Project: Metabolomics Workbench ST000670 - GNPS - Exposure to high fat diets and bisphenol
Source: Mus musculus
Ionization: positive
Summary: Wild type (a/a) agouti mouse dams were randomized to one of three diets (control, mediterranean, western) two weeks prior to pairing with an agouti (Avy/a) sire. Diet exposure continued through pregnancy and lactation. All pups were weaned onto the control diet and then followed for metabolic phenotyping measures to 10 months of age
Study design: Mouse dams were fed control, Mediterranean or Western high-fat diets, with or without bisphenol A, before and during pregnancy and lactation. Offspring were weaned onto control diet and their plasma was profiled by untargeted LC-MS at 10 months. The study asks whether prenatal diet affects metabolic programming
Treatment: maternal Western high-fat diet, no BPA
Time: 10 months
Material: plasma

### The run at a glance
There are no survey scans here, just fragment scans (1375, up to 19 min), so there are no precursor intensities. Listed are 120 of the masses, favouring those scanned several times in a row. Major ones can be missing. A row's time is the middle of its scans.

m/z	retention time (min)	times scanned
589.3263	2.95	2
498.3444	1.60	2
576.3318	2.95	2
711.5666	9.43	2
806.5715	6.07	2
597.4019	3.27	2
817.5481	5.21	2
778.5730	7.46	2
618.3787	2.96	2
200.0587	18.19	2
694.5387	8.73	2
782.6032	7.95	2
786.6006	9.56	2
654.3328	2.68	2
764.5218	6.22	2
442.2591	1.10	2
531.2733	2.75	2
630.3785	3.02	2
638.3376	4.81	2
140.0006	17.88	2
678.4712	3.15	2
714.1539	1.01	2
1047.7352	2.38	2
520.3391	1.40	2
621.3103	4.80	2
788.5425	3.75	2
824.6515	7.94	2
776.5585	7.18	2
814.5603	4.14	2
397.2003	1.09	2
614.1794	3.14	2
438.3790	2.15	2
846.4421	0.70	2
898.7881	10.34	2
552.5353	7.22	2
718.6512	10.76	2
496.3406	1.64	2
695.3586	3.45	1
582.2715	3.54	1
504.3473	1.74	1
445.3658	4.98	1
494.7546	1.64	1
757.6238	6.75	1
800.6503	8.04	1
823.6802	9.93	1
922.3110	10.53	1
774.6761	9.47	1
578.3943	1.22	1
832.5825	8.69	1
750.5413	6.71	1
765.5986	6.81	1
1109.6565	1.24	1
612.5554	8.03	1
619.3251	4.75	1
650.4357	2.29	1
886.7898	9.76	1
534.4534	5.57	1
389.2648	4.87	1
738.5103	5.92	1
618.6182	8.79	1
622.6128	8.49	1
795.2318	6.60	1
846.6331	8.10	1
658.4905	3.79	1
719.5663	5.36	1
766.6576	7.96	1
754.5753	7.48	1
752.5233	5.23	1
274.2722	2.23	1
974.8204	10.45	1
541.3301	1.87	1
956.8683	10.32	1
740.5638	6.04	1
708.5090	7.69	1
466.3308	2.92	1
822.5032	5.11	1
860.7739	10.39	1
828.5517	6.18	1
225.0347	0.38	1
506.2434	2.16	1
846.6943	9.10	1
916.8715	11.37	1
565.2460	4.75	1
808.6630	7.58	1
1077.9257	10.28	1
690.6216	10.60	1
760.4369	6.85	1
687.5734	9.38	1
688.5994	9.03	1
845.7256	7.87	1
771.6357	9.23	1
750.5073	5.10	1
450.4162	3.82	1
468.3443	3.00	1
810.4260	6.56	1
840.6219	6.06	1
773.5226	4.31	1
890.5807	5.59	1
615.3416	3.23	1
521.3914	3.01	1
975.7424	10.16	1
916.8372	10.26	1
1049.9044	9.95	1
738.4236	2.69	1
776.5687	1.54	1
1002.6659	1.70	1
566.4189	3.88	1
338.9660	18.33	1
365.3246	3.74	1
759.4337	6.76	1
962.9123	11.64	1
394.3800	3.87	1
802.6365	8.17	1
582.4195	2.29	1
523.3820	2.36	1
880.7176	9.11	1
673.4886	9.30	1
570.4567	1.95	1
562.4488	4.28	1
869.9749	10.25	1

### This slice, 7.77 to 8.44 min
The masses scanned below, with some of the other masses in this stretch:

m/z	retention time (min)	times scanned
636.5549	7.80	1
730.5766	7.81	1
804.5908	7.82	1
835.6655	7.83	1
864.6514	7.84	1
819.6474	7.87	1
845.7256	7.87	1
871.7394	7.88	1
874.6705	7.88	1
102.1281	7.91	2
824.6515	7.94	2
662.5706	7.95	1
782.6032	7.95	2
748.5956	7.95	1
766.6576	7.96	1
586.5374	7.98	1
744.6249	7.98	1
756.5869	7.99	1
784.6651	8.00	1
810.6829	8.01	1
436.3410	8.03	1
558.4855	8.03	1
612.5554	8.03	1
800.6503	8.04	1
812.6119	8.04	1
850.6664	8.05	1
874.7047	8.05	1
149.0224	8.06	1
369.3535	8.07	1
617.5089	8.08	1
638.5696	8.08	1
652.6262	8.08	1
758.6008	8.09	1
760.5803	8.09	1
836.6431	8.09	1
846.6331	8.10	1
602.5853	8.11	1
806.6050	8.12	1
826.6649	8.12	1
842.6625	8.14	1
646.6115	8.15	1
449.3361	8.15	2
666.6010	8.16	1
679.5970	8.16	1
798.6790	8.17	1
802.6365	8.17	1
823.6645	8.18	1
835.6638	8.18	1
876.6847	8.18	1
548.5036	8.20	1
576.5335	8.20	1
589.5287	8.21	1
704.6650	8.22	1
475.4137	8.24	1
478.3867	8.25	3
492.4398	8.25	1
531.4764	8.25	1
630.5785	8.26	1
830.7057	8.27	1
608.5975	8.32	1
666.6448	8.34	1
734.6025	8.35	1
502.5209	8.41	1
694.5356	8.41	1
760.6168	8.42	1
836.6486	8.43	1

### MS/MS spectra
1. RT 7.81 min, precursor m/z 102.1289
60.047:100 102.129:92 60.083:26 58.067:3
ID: Best ion formula, uncertain: C6H16N+.

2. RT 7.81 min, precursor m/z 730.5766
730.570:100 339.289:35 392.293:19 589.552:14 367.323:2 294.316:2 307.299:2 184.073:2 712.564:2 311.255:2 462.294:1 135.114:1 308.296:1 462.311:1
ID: Ion formula C41H81NO7P+; adduct and structure open.
Assigned peaks:
m/z 184.073 C5H15NO4P+
m/z 294.316 C20H40N+
m/z 307.299 C21H39O+
m/z 339.289 C21H39O3+
m/z 589.552 C39H73O3+
m/z 712.564 C41H79NO6P+ (H2O lost)
m/z 730.570 precursor

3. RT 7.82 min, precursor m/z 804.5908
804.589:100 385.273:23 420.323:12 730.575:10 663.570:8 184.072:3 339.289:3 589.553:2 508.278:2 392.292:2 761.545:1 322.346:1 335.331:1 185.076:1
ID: Ion formula C47H83NO7P+; adduct and structure open.
Assigned peaks:
m/z 184.072 C5H15NO4P+
m/z 339.289 C21H39O3+
m/z 508.278 C27H43NO6P+
m/z 589.553 C39H73O3+
m/z 663.570 C45H75O3+
m/z 761.545 C45H78O7P+ (C2H5N lost)
m/z 804.589 precursor

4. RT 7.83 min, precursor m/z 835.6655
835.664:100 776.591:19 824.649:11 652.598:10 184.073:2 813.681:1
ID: Ion C47H93N2NaO6P+, likely [M+Na]+ of C47H93N2O6P; structure open. Class: Sphingolipids.
Assigned peaks:
m/z 776.591 C44H84NNaO6P+ (C3H9N lost)
m/z 835.664 precursor

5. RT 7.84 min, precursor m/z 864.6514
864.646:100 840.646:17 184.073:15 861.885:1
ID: Best ion formula, uncertain: C50H91NO8P+.

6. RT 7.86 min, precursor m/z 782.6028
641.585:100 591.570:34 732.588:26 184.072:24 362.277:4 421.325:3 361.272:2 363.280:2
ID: Best ion formula, uncertain: C45H85NO7P+. A better scan would help confirm this.
Assigned peaks:
m/z 184.072 C5H15NO4P+
m/z 591.570 C39H75O3+
m/z 641.585 C43H77O3+
m/z 732.588 C41H83NO7P+ (C4H2 lost)

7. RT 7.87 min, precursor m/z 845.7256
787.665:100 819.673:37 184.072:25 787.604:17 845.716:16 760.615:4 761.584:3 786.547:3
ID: A weak lead: HexCer 42:1;O3, C48H93NO9, [M+NH4]+. A better scan would help confirm this.
Assigned peaks:
m/z 787.665 C46H91O9+ (C2H6N2 lost)
m/z 845.716 precursor

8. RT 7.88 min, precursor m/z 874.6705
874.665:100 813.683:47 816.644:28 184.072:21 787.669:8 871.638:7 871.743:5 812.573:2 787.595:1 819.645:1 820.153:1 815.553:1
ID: Best ion formula, uncertain: C52H93NO7P+.
Assigned peaks:
m/z 184.072 C5H15NO4P+
m/z 787.669 C50H92O4P+ (C2HNO3 lost)
m/z 874.665 precursor

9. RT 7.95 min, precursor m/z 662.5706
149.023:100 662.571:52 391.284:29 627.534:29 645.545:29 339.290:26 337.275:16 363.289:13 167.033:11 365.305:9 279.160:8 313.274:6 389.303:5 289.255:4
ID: Lipid: DG 38:4 (C41H72O5, [M+NH4]+).
Assigned peaks:
m/z 149.023 C8H5O3+
m/z 167.033 C8H7O4+
m/z 279.160 C16H23O4+
m/z 313.274 C19H37O3+
m/z 337.275 C21H37O3+
m/z 339.290 C21H39O3+
m/z 363.289 C23H39O3+
m/z 365.305 C23H41O3+
m/z 389.303 C25H41O3+
m/z 391.284 C24H39O4+
m/z 627.534 C41H71O4+ (H2O + NH3 lost)
m/z 645.545 C41H73O5+ (NH3 lost)
m/z 662.571 precursor

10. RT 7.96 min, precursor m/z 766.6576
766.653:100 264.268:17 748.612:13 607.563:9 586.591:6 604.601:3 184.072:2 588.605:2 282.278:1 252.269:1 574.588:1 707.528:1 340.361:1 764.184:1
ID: Ion C46H88NO7+, likely [M+H-H2O]+ of C46H89NO8; structure open.
Assigned peaks:
m/z 252.269 C17H34N+
m/z 264.268 C18H34N+
m/z 282.278 C18H36NO+
m/z 574.588 C39H76NO+
m/z 586.591 C40H76NO+
m/z 588.605 C40H78NO+
m/z 604.601 C40H78NO2+
m/z 607.563 C39H75O4+
m/z 766.653 precursor

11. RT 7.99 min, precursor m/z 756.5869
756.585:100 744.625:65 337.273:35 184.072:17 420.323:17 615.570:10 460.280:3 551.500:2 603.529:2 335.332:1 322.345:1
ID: Ion formula C43H83NO7P+; adduct and structure open. Class: Glycerophospholipids.
Assigned peaks:
m/z 184.072 C5H15NO4P+
m/z 337.273 C21H37O3+
m/z 420.323 C22H47NO4P+
m/z 460.280 C23H43NO6P+
m/z 615.570 C41H75O3+
m/z 756.585 precursor

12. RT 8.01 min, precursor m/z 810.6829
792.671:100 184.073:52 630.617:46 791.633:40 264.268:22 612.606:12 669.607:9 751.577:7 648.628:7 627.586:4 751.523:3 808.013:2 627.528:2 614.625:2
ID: Precursor loses H2O to 792.671, C6H12O6 to 630.617.

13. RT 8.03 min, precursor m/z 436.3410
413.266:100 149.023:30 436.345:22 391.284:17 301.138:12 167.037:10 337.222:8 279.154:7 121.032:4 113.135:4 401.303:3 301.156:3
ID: Ion formula C26H46NO4+; adduct and structure open. A better scan would help confirm this. Much of the strong signal is not assigned to this ion.

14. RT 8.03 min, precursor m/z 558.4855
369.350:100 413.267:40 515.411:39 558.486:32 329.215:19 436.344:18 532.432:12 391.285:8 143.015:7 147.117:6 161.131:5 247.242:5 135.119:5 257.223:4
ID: Best ion formula, uncertain: C36H64NO3+. A better scan would help confirm this.

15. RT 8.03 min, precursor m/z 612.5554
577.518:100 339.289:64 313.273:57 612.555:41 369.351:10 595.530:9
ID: [M+NH4]+ of DG 16:0_18:1, C37H70O5 (rule-based lipid annotation). Chain lengths come from the fragments; sn-positions and double-bond positions are open.
Assigned peaks:
m/z 313.273 C19H37O3+
m/z 339.289 C21H39O3+
m/z 577.518 C37H69O4+ (H2O + NH3 lost)
m/z 595.530 C37H71O5+ (NH3 lost)
m/z 612.555 precursor

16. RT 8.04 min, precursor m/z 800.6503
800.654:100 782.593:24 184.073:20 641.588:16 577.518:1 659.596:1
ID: ether phosphatidylcholine; PC O-38:2; C46H90NO7P; [M+H]+.
Assigned peaks:
m/z 184.073 C5H15NO4P+
m/z 641.588 C43H77O3+
m/z 800.654 precursor

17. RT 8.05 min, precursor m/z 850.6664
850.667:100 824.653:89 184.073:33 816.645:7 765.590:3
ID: Ion C50H93NO7P+, likely [M+H]+ of C50H92NO7P; structure open. Class: Glycerophospholipids.
Assigned peaks:
m/z 184.073 C5H15NO4P+
m/z 824.653 C48H91NO7P+ (C2H2 lost)
m/z 850.667 precursor

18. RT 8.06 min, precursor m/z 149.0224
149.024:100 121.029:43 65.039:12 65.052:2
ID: Ion formula C8H5O3+; adduct and structure open. Possibly formed in the source.
Assigned peaks:
m/z 65.039 C5H5+ (C3O3 lost)
m/z 121.029 C7H5O2+ (CO lost)
m/z 149.024 precursor

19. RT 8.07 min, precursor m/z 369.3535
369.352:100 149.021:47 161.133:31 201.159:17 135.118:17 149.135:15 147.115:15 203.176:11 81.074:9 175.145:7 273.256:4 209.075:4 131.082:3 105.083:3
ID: Ion formula C27H45+; adduct and structure open. A better scan would help confirm this.

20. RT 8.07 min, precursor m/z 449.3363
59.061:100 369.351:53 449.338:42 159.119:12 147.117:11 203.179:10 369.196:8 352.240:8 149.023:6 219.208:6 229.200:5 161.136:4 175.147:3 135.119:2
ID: By mass alone: 147.117 C11H15+, 59.061 C2H7N2+.

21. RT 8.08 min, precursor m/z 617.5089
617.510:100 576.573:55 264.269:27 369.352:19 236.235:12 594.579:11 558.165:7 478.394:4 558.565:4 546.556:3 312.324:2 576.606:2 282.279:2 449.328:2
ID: Elutes with scan 15, and together they fit one molecule, C37H70O5, as [M+NH4]+ there and [M+Na]+ here. That would make the ion C37H70NaO5+.

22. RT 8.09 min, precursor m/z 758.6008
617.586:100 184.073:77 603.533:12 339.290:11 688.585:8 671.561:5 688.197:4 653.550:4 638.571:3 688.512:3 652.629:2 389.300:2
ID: Best ion formula, uncertain: C43H85NO7P+.
Assigned peaks:
m/z 184.073 C5H15NO4P+
m/z 339.290 C21H39O3+
m/z 603.533 C39H71O4+
m/z 617.586 C41H77O3+

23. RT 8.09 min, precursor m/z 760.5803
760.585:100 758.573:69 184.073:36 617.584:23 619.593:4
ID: Ion formula C42H83NO8P+; adduct and structure open.

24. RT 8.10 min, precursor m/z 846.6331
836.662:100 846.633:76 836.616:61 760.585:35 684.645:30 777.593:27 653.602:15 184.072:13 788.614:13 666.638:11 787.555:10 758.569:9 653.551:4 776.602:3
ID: Best ion formula, uncertain: C48H90NNaO7P+. A better scan would help confirm this.

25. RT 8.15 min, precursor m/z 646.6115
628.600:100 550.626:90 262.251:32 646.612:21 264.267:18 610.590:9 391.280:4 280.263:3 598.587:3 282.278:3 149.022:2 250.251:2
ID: Ion formula C42H80NO3+; adduct and structure open.
Assigned peaks:
m/z 262.251 C18H32N+
m/z 264.267 C18H34N+
m/z 610.590 C42H76NO+ (2 H2O lost)
m/z 628.600 C42H78NO2+ (H2O lost)
m/z 646.612 precursor

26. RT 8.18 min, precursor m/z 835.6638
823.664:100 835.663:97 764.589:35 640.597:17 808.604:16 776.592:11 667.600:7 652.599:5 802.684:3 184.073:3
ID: Ion C47H93N2NaO6P+, likely [M+Na]+ of C47H93N2O6P; structure open. Class: Sphingolipids.
Assigned peaks:
m/z 764.589 C43H84NNaO6P+ (C4H9N lost)
m/z 776.592 C44H84NNaO6P+ (C3H9N lost)
m/z 835.663 precursor

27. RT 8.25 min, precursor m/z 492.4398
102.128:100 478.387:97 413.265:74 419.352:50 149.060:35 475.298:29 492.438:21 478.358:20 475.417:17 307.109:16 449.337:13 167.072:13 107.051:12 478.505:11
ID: Best ion formula, uncertain: C31H58NO3+. This ion alone may not settle the call. Much of the strong signal is not assigned to this ion.

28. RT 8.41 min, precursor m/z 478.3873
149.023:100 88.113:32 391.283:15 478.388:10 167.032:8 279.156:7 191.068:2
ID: Best ion formula, uncertain: C29H52NO4+. Class: Steroids and steroid derivatives. A better scan would help confirm this.
Assigned peaks:
m/z 88.113 C5H14N+
m/z 149.023 C8H5O3+
m/z 167.032 C8H7O4+
m/z 391.283 C24H39O4+ (C5H13N lost)
m/z 478.388 precursor

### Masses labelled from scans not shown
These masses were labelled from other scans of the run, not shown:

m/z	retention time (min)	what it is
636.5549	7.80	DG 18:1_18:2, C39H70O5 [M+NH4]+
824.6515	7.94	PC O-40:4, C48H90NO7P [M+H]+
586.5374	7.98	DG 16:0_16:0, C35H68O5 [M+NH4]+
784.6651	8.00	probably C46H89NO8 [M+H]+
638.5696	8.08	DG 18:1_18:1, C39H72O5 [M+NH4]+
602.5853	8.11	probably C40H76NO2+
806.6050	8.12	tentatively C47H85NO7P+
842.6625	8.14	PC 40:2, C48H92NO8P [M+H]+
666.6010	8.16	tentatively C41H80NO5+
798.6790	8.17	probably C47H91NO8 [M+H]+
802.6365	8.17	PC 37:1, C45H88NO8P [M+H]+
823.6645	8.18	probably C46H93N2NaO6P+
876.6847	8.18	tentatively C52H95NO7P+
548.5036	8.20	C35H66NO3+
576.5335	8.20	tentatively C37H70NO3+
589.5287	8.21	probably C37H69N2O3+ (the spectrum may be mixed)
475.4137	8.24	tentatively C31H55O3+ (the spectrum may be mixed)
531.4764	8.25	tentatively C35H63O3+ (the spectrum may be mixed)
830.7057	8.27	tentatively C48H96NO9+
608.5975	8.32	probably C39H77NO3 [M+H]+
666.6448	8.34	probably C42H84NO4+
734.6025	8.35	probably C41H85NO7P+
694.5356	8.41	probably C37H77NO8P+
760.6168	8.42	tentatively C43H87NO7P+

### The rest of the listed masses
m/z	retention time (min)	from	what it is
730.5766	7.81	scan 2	C41H81NO7P+
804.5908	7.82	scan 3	C47H83NO7P+
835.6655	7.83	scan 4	probably C47H93N2O6P [M+Na]+
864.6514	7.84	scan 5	tentatively C50H91NO8P+
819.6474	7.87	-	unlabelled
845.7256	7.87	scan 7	tentatively HexCer 42:1;O3, C48H93NO9 [M+NH4]+
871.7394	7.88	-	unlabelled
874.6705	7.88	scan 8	tentatively C52H93NO7P+
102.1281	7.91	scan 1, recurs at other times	tentatively C6H16N+ (perhaps background, or a peak's tail)
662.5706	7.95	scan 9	DG 38:4, C41H72O5 [M+NH4]+
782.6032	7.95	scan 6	tentatively C45H85NO7P+
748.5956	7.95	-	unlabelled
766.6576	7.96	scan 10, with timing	probably [M+H-H2O]+ of the molecule that gives 784.6651 (C46H89NO8)
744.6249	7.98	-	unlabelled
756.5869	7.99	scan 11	C43H83NO7P+
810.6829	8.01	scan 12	unlabelled
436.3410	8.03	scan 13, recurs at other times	probably C26H46NO4+ (the spectrum may be mixed) (perhaps background, or a peak's tail)
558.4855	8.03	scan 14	tentatively C36H64NO3+
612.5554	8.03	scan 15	DG 16:0_18:1, C37H70O5 [M+NH4]+
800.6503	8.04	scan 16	PC O-38:2, C46H90NO7P [M+H]+
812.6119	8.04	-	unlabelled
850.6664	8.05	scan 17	probably C50H92NO7P [M+H]+
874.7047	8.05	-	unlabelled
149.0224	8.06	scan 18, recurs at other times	C8H5O3+ (perhaps background, or a peak's tail)
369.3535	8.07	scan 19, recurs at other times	probably C27H45+ (perhaps background, or a peak's tail)
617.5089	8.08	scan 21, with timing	probably [M+Na]+ of the molecule that gives 612.5554 (DG 16:0_18:1)
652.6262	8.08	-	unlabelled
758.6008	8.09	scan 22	tentatively C43H85NO7P+
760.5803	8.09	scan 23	probably C42H83NO8P+
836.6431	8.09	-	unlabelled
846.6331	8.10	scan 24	tentatively C48H90NNaO7P+
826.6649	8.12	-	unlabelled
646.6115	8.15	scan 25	C42H80NO3+
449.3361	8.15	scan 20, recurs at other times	unlabelled (perhaps background, or a peak's tail)
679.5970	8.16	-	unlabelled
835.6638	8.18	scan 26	probably C47H93N2O6P [M+Na]+
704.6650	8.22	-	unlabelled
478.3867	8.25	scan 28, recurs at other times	tentatively C29H52NO4+ (perhaps background, or a peak's tail)
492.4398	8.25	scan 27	tentatively C31H58NO3+ (the spectrum may be mixed)
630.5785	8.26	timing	probably [M+Na]+ of the molecule that gives 608.5975 (C39H77NO3)
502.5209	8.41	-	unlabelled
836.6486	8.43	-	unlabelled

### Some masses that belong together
- At 8.00 min, 2 masses probably come from one molecule, C46H89NO8: 784.6651 [M+H]+ and 766.6576 [M+H-H2O]+.
- At 8.03 min, 2 masses probably come from one molecule, DG 16:0_18:1 (C37H70O5): 612.5554 [M+NH4]+ and 617.5089 [M+Na]+.
- At 8.32 min, 2 masses probably come from one molecule, C39H77NO3: 608.5975 [M+H]+ and 630.5785 [M+Na]+.